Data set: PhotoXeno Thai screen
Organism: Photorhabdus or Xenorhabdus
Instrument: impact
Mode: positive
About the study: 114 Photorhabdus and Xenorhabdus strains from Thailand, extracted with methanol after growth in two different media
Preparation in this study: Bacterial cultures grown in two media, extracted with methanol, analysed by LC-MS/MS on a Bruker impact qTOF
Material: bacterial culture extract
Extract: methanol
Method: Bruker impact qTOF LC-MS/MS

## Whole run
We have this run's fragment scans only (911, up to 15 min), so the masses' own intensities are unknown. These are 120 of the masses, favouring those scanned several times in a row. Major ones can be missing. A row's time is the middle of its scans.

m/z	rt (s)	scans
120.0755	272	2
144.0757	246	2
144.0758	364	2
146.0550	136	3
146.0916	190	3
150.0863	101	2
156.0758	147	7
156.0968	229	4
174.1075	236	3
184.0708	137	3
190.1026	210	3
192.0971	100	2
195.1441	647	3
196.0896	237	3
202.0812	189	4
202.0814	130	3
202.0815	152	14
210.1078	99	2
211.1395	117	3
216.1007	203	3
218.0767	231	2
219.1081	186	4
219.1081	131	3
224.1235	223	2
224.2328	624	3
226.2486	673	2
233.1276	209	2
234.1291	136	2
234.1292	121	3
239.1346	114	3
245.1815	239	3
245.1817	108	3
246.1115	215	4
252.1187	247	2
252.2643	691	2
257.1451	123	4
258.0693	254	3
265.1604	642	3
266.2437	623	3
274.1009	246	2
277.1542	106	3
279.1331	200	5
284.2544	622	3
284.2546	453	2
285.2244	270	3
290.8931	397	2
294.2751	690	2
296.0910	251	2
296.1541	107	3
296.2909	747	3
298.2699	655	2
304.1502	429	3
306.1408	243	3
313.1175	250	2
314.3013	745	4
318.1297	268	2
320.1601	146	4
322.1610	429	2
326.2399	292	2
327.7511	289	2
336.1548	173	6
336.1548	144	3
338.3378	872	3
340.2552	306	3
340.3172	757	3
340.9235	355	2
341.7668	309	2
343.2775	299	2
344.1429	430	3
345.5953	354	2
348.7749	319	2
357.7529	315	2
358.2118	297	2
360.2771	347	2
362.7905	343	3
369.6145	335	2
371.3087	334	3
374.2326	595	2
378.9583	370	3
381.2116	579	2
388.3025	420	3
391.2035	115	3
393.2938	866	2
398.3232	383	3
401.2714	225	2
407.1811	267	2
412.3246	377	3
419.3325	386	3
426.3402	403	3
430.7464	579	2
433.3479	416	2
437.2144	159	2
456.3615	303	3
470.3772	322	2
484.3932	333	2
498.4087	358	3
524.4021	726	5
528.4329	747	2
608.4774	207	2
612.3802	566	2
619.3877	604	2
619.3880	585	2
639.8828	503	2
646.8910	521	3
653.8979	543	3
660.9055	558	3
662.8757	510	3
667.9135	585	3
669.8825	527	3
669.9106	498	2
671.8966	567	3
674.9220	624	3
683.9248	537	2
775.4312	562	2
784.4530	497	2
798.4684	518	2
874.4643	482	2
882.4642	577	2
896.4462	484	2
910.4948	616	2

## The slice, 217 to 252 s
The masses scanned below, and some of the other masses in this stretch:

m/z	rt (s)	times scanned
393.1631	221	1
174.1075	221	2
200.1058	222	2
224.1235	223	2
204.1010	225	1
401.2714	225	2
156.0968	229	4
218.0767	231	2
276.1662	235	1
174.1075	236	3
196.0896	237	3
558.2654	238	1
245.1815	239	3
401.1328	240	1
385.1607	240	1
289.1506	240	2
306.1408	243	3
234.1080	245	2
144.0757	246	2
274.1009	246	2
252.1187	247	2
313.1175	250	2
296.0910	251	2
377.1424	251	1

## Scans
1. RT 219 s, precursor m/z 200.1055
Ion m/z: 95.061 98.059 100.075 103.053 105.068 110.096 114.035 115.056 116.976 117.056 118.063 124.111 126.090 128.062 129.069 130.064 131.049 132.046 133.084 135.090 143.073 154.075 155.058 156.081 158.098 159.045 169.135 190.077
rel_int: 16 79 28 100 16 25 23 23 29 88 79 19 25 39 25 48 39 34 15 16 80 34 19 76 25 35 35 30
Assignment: Tentative composition C13H14NO+.
Possible structures for C13H13NO [M+H]+ (probability): 5% 4-(1-methylindol-3-yl)but-3-en-2-one, CC(=O)C=Cc1cn(C)c2ccccc12; 4% 2,5-dimethyl-1-phenylpyrrole-3-carbaldehyde, Cc1cc(C=O)c(C)n1-c1ccccc1; 4% 1-anilinobicyclo[3.2.0]hept-3-en-2-one, O=C1C=CC2CCC12Nc1ccccc1; 87% none of these
Annotated peaks: 156.081 C11H10N+ loss of C2H4O; 131.049 C9H7O+ loss of C4H7N; 130.064 C9H8N+ loss of C4H6O; 129.069 C10H9+ loss of C3H5NO; 118.063 C8H8N+ loss of C5H6O; 105.068 C8H9+ loss of C5H5NO; 103.053 C8H7+ loss of C5H7NO; 100.075 C5H10NO+; 98.059 C5H8NO+

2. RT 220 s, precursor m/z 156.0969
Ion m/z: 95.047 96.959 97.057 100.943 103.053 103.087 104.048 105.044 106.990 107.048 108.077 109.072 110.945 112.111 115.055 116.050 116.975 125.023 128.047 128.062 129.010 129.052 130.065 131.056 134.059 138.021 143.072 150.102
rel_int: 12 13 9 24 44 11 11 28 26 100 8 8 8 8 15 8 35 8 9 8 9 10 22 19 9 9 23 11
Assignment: Fragments with one fitting formula: 103.087 C4H11N2O+.

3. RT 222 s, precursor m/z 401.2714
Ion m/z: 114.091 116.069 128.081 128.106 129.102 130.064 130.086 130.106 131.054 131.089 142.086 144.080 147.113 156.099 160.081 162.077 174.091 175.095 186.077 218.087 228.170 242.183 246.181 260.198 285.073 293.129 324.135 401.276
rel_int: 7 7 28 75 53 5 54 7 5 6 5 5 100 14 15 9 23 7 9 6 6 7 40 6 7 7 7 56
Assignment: C19H37N4O5+; most likely C19H36N4O5 as [M+H]+. No structure assigned. Class: Polypeptides.
Possible structures for C19H36N4O5 [M+H]+ (probability): 6% CCC(C)C(NC(C)=O)C(=O)NC(C(=O)NC(CCCCN)C(=O)O)C(C)C (in silico); 5% CC(=O)NC(CC(C)C)C(=O)NC(C(=O)NC(CCCCN)C(=O)O)C(C)C (in silico); 89% none of these
Annotated peaks: 401.276 C19H37N4O5+ (precursor); 242.183 C12H24N3O2+; 228.170 C11H22N3O2+; 174.091 C11H12NO+; 147.113 C6H15N2O2+; 144.080 C10H10N+; 142.086 C7H12NO2+; 130.086 C6H12NO2+; 130.064 C9H8N+; 129.102 C6H13N2O+; 128.106 C7H14NO+; 128.081 C5H10N3O+; 116.069 C5H10NO2+; 114.091 C6H12NO+

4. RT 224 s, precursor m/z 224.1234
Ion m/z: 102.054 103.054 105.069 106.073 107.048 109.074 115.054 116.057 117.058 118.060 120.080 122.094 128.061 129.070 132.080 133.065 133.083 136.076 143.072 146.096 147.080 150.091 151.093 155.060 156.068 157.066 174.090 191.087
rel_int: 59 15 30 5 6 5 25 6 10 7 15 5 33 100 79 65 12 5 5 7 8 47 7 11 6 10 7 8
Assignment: Fragments with one fitting formula: 102.054 C4H8NO2+.

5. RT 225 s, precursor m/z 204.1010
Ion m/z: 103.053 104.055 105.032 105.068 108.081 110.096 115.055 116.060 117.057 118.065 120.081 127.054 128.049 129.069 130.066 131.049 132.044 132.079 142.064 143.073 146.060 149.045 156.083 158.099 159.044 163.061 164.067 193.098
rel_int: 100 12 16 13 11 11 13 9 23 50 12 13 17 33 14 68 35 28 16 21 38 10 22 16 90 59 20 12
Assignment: Composition C12H14NO2+; not identified further.
Annotated peaks: 159.044 C10H7O2+ loss of C2H7N; 146.060 C9H8NO+ loss of C3H6O; 142.064 C10H8N+ loss of C2H6O2; 132.079 C9H10N+ loss of C3H4O2; 132.044 C8H6NO+ loss of C4H8O; 131.049 C9H7O+ loss of C3H7NO; 130.066 C9H8N+ loss of C3H6O2; 129.069 C10H9+ loss of C2H5NO2; 128.049 C9H6N+ loss of C3H8O2; 127.054 C10H7+ loss of C2H7NO2; 120.081 C8H10N+ loss of C4H4O2; 118.065 C8H8N+ loss of C4H6O2; 115.055 C9H7+ loss of C3H7NO2; 108.081 C7H10N+ loss of C5H4O2; 105.068 C8H9+ loss of C4H5NO2; 105.032 C7H5O+ loss of C5H9NO; 103.053 C8H7+

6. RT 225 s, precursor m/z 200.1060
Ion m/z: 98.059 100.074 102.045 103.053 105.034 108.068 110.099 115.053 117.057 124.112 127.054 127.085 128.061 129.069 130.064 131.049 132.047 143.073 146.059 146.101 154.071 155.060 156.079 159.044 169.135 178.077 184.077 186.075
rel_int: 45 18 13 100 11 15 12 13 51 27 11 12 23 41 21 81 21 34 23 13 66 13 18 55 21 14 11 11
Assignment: Tentative composition C13H14NO+.
Annotated peaks: 184.077 C12H10NO+ loss of CH4; 156.079 C11H10N+ loss of C2H4O; 146.059 C9H8NO+ loss of C4H6; 131.049 C9H7O+ loss of C4H7N; 130.064 C9H8N+ loss of C4H6O; 129.069 C10H9+ loss of C3H5NO; 127.054 C10H7+ loss of C3H7NO; 115.053 C9H7+ loss of C4H7NO; 105.034 C7H5O+ loss of C6H9N; 103.053 C8H7+ loss of C5H7NO; 100.074 C5H10NO+; 98.059 C5H8NO+

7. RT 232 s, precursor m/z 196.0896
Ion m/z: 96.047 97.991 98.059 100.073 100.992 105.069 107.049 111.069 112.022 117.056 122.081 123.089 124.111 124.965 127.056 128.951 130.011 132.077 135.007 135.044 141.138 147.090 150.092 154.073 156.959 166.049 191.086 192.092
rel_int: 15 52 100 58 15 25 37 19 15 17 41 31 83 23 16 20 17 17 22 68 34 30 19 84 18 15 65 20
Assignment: No annotation.

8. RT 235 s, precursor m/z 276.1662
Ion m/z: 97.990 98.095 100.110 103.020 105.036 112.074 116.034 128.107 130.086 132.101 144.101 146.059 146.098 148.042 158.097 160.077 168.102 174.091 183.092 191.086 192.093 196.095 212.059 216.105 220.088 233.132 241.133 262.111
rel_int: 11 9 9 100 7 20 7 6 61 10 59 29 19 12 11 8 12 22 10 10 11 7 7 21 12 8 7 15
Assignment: Fragments with one fitting formula: 100.110 C6H14N+, 98.095 C6H12N+.

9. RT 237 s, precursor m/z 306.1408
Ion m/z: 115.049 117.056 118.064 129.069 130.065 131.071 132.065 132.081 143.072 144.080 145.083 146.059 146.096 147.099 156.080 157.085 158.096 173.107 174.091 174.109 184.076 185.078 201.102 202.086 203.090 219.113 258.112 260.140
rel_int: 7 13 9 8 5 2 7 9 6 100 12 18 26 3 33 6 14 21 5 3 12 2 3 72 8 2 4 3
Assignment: Tentative composition C15H20N3O4+.
Possible structures for C15H19N3O4 [M+H]+ (probability): 12% CC(c1c[nH]c2ccccc12)C(NC(=O)C(N)CO)C(=O)O (in silico); 88% none of these
Annotated peaks: 202.086 C12H12NO2+; 184.076 C12H10NO+; 174.091 C11H12NO+; 173.107 C11H13N2+; 158.096 C11H12N+; 156.080 C11H10N+; 146.096 C10H12N+; 146.059 C9H8NO+; 144.080 C10H10N+; 132.081 C9H10N+; 132.065 C5H10NO3+; 130.065 C9H8N+; 129.069 C10H9+; 118.064 C8H8N+; 115.049 C4H7N2O2+

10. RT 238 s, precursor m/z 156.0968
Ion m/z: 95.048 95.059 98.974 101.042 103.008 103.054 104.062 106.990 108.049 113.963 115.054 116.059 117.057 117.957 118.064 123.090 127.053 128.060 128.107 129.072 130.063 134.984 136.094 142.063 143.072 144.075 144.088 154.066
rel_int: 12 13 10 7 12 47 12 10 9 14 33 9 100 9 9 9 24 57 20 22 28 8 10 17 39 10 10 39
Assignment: Unknown.

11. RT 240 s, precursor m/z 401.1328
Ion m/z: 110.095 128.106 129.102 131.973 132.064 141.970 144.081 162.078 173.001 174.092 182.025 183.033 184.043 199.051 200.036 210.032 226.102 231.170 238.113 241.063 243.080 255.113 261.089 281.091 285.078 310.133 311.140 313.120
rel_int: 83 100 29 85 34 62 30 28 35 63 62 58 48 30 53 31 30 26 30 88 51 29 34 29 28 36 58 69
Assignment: Fragments with one fitting formula: 132.064 C5H10NO3+.

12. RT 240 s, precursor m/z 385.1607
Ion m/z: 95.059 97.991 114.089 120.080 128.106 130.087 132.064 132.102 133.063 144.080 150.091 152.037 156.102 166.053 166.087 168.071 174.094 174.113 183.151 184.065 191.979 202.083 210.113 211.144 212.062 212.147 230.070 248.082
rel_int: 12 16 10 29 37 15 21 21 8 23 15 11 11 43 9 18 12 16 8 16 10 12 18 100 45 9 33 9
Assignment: Fragments with one fitting formula: 144.080 C10H10N+, 132.064 C5H10NO3+, 130.087 C6H12NO2+.

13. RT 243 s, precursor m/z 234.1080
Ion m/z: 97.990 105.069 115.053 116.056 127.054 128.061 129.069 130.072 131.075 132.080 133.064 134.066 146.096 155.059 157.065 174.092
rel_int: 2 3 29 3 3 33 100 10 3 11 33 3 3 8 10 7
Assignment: Tentative composition C13H16NO3+. This scan alone may not settle the call.
Annotated peaks: 174.092 C11H12NO+ loss of C2H4O2; 157.065 C11H9O+ loss of C2H7NO2; 133.064 C9H9O+; 132.080 C9H10N+; 129.069 C10H9+; 115.053 C9H7+

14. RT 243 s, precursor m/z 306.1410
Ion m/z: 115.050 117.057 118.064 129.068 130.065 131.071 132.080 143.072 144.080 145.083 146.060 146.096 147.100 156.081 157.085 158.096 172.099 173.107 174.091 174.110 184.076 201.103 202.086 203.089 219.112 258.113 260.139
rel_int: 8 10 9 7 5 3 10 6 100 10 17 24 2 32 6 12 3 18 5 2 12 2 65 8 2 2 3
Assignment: Tentative composition C15H20N3O4+.
Possible structures for C15H19N3O4 [M+H]+ (probability): 12% CC(c1c[nH]c2ccccc12)C(NC(=O)C(N)CO)C(=O)O (in silico); 88% none of these
Annotated peaks: 202.086 C12H12NO2+; 184.076 C12H10NO+; 174.091 C11H12NO+; 173.107 C11H13N2+; 158.096 C11H12N+; 156.081 C11H10N+; 146.096 C10H12N+; 146.060 C9H8NO+; 144.080 C10H10N+; 132.080 C9H10N+; 130.065 C9H8N+; 129.068 C10H9+; 118.064 C8H8N+; 115.050 C4H7N2O2+

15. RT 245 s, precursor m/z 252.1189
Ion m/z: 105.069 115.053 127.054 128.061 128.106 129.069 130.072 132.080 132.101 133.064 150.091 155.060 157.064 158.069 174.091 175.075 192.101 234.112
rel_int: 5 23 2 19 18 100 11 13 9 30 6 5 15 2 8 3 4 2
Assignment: Tentative composition C13H18NO4+. Another ion of the same compound would help confirm this.
Annotated peaks: 174.091 C11H12NO+ loss of C2H6O3; 157.064 C11H9O+; 150.091 C9H12NO+; 133.064 C9H9O+; 132.101 C6H14NO2+; 132.080 C9H10N+; 129.069 C10H9+; 128.106 C7H14NO+; 115.053 C9H7+; 105.069 C8H9+

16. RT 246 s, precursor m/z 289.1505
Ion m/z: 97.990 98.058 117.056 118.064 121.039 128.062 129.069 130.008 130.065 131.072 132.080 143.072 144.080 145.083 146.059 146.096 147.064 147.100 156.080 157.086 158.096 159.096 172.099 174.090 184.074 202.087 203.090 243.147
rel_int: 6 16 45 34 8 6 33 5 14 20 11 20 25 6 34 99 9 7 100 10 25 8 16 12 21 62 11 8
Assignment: C16H21N2O3+; most likely C16H20N2O3 as [M+H]+. No structure assigned.
Annotated peaks: 243.147 C15H19N2O+ loss of CH2O2; 202.087 C12H12NO2+ loss of C4H9NO; 174.090 C11H12NO+; 158.096 C11H12N+; 156.080 C11H10N+; 146.096 C10H12N+; 146.059 C9H8NO+; 144.080 C10H10N+; 132.080 C9H10N+; 130.065 C9H8N+; 129.069 C10H9+; 121.039 C6H5N2O+; 118.064 C8H8N+; 98.058 C5H8NO+

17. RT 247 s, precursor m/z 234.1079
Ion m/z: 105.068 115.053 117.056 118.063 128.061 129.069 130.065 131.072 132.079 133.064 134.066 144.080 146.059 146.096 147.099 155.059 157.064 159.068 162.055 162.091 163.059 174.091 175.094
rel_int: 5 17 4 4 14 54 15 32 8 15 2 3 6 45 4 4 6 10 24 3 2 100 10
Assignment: Tentative composition C13H16NO3+. This scan alone may not settle the call.
Annotated peaks: 174.091 C11H12NO+ loss of C2H4O2; 162.055 C9H8NO2+ loss of C4H8O; 157.064 C11H9O+ loss of C2H7NO2; 146.096 C10H12N+ loss of C3H4O3; 146.059 C9H8NO+ loss of C4H8O2; 133.064 C9H9O+; 132.079 C9H10N+; 130.065 C9H8N+; 129.069 C10H9+; 115.053 C9H7+; 105.068 C8H9+

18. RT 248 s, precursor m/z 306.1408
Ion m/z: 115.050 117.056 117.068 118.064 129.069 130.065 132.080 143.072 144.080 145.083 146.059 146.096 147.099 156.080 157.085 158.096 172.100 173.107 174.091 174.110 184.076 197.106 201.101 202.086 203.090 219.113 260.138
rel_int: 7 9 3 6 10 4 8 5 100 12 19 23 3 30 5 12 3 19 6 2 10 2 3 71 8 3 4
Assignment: Tentative composition C15H20N3O4+.
Possible structures for C15H19N3O4 [M+H]+ (probability): 12% CC(c1c[nH]c2ccccc12)C(NC(=O)C(N)CO)C(=O)O (in silico); 88% none of these
Annotated peaks: 260.138 C14H18N3O2+ loss of CH2O2; 202.086 C12H12NO2+; 184.076 C12H10NO+; 174.091 C11H12NO+; 173.107 C11H13N2+; 158.096 C11H12N+; 156.080 C11H10N+; 146.096 C10H12N+; 146.059 C9H8NO+; 144.080 C10H10N+; 132.080 C9H10N+; 130.065 C9H8N+; 129.069 C10H9+; 118.064 C8H8N+; 115.050 C4H7N2O2+

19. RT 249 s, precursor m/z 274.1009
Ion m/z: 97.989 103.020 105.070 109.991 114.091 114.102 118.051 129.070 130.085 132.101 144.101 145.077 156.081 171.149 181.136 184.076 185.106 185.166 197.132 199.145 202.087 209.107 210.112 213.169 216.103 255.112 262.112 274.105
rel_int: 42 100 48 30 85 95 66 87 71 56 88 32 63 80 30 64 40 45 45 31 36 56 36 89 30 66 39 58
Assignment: Unknown.

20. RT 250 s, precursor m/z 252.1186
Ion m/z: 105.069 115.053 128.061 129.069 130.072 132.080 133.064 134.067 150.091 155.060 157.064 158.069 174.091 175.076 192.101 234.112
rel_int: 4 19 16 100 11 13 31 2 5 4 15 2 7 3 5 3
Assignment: Tentative composition C13H18NO4+. Another ion of the same compound would help confirm this.
Annotated peaks: 192.101 C11H14NO2+ loss of C2H4O2; 174.091 C11H12NO+ loss of C2H6O3; 157.064 C11H9O+; 150.091 C9H12NO+; 133.064 C9H9O+; 132.080 C9H10N+; 129.069 C10H9+; 115.053 C9H7+

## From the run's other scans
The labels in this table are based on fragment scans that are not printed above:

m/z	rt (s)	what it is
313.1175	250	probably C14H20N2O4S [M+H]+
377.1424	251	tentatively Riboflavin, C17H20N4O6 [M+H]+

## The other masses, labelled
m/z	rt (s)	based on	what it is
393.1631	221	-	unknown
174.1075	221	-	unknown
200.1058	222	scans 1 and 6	tentatively C13H14NO+
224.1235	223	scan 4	unknown
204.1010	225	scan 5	C12H14NO2+
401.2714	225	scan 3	probably C19H36N4O5 [M+H]+
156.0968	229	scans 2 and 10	unknown
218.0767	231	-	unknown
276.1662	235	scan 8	unknown
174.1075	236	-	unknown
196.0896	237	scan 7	unknown
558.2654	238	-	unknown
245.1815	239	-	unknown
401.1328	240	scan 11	unknown
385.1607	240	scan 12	unknown
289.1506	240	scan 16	probably C16H20N2O3 [M+H]+
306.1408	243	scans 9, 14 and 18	tentatively C15H20N3O4+
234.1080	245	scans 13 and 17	tentatively C13H16NO3+
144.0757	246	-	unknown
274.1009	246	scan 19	unknown
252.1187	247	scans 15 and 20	tentatively C13H18NO4+
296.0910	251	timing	probably [M+H-NH3]+ of the molecule that gives 313.1175 (C14H20N2O4S)

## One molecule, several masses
- At 250 s, 2 masses probably come from one molecule, C14H20N2O4S: 313.1175 [M+H]+ and 296.0910 [M+H-NH3]+.